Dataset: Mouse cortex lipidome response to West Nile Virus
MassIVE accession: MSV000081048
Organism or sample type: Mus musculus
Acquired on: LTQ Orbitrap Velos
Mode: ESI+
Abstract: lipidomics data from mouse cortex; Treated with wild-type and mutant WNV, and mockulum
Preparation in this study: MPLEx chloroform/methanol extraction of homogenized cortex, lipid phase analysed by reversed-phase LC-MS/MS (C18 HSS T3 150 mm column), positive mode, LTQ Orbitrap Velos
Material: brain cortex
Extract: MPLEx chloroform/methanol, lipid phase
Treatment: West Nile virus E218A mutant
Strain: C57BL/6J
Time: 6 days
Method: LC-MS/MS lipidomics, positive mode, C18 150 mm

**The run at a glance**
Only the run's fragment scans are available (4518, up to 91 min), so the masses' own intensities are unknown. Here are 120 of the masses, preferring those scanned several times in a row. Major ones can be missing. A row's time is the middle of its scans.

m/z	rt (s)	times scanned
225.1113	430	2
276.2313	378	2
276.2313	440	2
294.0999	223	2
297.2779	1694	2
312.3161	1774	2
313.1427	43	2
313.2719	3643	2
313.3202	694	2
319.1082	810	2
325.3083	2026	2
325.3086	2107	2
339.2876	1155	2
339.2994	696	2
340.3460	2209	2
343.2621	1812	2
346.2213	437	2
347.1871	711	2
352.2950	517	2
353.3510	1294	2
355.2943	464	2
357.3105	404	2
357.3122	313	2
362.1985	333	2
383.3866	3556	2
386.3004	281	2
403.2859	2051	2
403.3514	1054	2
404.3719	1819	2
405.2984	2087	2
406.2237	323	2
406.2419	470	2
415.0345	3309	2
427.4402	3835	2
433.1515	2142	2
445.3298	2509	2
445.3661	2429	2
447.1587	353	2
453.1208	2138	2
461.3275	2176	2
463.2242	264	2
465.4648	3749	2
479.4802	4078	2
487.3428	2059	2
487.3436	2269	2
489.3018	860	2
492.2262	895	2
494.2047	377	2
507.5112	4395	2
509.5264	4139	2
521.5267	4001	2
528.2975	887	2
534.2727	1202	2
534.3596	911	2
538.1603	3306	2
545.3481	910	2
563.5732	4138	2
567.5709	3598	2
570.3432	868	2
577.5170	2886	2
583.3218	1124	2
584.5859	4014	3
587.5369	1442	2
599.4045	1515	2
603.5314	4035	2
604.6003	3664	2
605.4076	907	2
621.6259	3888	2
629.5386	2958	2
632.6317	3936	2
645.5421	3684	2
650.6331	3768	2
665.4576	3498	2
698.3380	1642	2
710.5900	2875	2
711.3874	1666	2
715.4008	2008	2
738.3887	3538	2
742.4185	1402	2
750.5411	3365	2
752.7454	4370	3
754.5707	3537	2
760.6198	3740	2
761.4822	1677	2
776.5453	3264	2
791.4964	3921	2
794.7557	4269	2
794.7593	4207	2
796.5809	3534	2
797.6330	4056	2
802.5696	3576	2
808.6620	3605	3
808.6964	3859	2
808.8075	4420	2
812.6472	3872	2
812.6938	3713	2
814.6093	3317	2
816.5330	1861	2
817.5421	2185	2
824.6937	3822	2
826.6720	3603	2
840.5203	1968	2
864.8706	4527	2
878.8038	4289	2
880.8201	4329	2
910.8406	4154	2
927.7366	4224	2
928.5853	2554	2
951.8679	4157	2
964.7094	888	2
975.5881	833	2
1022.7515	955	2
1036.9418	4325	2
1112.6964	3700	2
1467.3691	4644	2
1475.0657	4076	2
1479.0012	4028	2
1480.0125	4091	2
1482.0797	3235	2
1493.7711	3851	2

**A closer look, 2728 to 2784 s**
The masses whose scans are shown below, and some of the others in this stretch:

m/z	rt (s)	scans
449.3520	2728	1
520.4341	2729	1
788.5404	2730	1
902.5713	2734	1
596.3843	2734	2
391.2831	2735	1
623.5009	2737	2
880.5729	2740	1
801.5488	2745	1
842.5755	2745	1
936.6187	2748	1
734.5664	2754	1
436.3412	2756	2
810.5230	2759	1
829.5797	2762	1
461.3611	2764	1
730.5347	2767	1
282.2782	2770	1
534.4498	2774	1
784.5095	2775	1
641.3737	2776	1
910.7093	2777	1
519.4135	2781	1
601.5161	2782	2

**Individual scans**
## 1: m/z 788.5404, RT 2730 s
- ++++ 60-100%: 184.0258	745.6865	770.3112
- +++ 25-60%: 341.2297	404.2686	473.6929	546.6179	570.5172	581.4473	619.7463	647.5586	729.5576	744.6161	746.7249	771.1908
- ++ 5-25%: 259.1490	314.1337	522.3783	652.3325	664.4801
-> The ion is C42H79NO10P+. This scan alone may not settle the call.

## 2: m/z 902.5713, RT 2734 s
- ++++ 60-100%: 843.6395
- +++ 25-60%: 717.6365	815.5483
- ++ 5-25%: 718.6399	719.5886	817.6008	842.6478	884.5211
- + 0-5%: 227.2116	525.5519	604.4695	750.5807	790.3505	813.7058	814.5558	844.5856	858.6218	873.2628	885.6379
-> Tentative composition C47H85NO13P+.

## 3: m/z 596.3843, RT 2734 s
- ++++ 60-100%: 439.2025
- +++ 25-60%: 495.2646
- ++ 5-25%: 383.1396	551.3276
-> Candidate ion formulas, none certain: C36H55NO4P+, score 0.20.

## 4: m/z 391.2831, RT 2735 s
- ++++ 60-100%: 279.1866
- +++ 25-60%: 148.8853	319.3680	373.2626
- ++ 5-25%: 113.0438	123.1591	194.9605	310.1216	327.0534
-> Tentative composition C24H39O4+. This scan alone may not settle the call. Much of the strong signal is not assigned to this ion.

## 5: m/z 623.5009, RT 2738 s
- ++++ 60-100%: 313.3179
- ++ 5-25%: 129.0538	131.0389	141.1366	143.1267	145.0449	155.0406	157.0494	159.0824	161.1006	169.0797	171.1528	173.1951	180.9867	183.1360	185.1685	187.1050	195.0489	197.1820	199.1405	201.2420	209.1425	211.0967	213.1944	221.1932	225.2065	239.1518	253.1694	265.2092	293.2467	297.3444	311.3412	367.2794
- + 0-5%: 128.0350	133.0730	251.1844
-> The ion is C41H67O4+. This scan alone may not settle the call. Much of the strong signal is not assigned to this ion.

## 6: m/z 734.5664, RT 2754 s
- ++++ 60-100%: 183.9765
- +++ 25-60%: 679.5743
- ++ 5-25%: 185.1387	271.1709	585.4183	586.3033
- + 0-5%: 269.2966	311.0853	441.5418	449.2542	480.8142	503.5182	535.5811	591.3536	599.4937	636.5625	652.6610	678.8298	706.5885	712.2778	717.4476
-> The ion is C40H81NO8P+. This scan alone may not settle the call.

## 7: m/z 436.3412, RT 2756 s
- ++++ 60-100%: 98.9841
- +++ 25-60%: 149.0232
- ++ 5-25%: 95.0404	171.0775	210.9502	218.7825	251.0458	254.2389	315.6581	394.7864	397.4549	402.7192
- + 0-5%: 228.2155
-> Tentative composition C26H46NO4+. Much of the strong signal is not assigned to this ion.

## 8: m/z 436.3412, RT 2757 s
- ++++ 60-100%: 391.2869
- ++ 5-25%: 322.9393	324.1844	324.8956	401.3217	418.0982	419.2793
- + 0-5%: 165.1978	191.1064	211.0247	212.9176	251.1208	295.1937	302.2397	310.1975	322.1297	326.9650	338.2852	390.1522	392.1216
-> Tentative composition C26H46NO4+. This scan alone may not settle the call.

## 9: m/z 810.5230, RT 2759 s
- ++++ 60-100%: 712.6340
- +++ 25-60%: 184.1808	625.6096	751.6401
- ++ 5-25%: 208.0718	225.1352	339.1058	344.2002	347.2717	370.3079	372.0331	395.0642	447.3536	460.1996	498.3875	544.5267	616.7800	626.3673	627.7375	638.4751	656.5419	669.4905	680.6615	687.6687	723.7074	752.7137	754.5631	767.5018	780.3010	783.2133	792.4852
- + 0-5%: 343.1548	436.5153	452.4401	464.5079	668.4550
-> Tentative composition C44H77NO10P+. This scan alone may not settle the call.

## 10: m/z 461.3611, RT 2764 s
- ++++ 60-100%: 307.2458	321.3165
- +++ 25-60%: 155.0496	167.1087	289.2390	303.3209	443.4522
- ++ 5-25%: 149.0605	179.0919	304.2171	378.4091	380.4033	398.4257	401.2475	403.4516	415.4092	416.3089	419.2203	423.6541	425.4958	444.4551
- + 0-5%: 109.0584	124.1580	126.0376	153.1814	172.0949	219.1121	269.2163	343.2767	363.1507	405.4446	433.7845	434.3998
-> Tentative composition C29H49O4+. This scan alone may not settle the call.

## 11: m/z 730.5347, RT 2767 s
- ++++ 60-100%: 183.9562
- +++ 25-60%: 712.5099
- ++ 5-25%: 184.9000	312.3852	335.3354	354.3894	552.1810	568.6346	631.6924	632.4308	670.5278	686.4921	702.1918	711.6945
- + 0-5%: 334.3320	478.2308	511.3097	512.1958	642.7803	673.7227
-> Tentative composition C40H77NO8P+.

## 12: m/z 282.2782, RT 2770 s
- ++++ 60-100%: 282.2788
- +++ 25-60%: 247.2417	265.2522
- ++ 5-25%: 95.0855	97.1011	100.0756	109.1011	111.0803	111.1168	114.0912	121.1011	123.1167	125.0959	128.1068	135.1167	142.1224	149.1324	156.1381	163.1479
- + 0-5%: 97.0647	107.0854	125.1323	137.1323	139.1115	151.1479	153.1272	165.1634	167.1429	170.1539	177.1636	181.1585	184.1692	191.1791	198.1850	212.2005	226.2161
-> Tentatively the lipid FA 18:1 amide (C18H35NO, [M+H]+).
Peaks:
- 95.0855 C7H11+
- 97.0647 C6H9O+
- 97.1011 C7H13+
- 100.0756 C5H10NO+
- 107.0854 C8H11+
- 109.1011 C8H13+
- 111.0803 C7H11O+
- 111.1168 C8H15+
- 114.0912 C6H12NO+
- 121.1011 C9H13+
- 123.1167 C9H15+
- 125.0959 C8H13O+
- 125.1323 C9H17+
- 128.1068 C7H14NO+
- 135.1167 C10H15+
- 137.1323 C10H17+
- 139.1115 C9H15O+
- 142.1224 C8H16NO+
- 149.1324 C11H17+
- 151.1479 C11H19+
- 153.1272 C10H17O+
- 156.1381 C9H18NO+
- 165.1634 C12H21+
- 167.1429 C11H19O+
- 170.1539 C10H20NO+
- 181.1585 C12H21O+
- 184.1692 C11H22NO+ (C7H14 lost)
- 198.1850 C12H24NO+ (C6H12 lost)
- 212.2005 C13H26NO+ (C5H10 lost)
- 226.2161 C14H28NO+ (C4H8 lost)
- 247.2417 C18H31+ (H2O + NH3 lost)
- 265.2522 C18H33O+ (NH3 lost)
- 282.2788 C18H36NO+ precursor

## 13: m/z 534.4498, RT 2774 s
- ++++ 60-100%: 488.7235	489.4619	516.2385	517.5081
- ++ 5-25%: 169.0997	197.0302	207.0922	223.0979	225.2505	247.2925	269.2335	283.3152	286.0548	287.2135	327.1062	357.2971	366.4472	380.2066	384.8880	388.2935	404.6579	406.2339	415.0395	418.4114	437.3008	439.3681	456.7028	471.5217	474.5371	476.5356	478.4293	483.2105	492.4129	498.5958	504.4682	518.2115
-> Tentative composition C33H60NO4+. This scan alone may not settle the call. Much of the strong signal is not assigned to this ion.

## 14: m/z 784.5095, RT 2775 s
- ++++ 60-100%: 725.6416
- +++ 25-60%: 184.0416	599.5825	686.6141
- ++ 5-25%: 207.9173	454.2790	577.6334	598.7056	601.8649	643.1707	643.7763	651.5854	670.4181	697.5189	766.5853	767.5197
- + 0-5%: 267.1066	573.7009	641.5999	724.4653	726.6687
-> The ion is C42H75NO10P+. This scan alone may not settle the call. Much of the strong signal is not assigned to this ion.

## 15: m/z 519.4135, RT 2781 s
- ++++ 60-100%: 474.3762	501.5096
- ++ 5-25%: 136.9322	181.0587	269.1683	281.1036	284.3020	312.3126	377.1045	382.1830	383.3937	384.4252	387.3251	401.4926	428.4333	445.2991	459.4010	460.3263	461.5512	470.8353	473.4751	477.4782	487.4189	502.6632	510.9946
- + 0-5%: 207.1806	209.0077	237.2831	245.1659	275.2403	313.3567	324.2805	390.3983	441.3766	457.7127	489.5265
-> Tentative composition C31H55N2O4+. This scan alone may not settle the call. Much of the strong signal is not assigned to this ion.

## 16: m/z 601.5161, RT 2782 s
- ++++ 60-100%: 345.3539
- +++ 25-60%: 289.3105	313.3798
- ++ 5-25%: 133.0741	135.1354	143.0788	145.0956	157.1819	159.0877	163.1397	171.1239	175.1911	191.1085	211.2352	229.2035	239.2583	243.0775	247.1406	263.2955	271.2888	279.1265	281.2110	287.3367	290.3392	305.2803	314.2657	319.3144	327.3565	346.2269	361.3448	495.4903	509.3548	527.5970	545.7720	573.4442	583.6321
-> The ion is C39H69O4+. This scan alone may not settle the call.

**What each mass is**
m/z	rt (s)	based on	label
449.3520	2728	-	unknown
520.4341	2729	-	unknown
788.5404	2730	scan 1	probably C42H79NO10P+
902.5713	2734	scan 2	tentatively C47H85NO13P+
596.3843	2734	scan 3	unknown
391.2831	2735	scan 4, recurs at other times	tentatively C24H39O4+ (the spectrum may be mixed) (perhaps background, or a peak's tail)
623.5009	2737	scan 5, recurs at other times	probably C41H67O4+ (the spectrum may be mixed) (perhaps background, or a peak's tail)
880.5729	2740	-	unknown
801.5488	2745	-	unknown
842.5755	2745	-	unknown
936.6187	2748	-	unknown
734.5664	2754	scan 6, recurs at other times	probably C40H81NO8P+ (perhaps background, or a peak's tail)
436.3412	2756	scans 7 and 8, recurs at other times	tentatively C26H46NO4+ (the spectrum may be mixed) (perhaps background, or a peak's tail)
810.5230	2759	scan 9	tentatively C44H77NO10P+
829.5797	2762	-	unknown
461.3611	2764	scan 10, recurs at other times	tentatively C29H49O4+ (perhaps background, or a peak's tail)
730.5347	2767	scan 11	tentatively C40H77NO8P+
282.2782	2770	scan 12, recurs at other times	tentatively FA 18:1 amide, C18H35NO [M+H]+, usually a lab contaminant (perhaps background, or a peak's tail)
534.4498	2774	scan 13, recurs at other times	tentatively C33H60NO4+ (the spectrum may be mixed) (perhaps background, or a peak's tail)
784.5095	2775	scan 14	probably C42H75NO10P+ (the spectrum may be mixed)
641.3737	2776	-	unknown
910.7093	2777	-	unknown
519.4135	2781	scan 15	tentatively C31H55N2O4+ (the spectrum may be mixed)
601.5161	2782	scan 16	probably C39H69O4+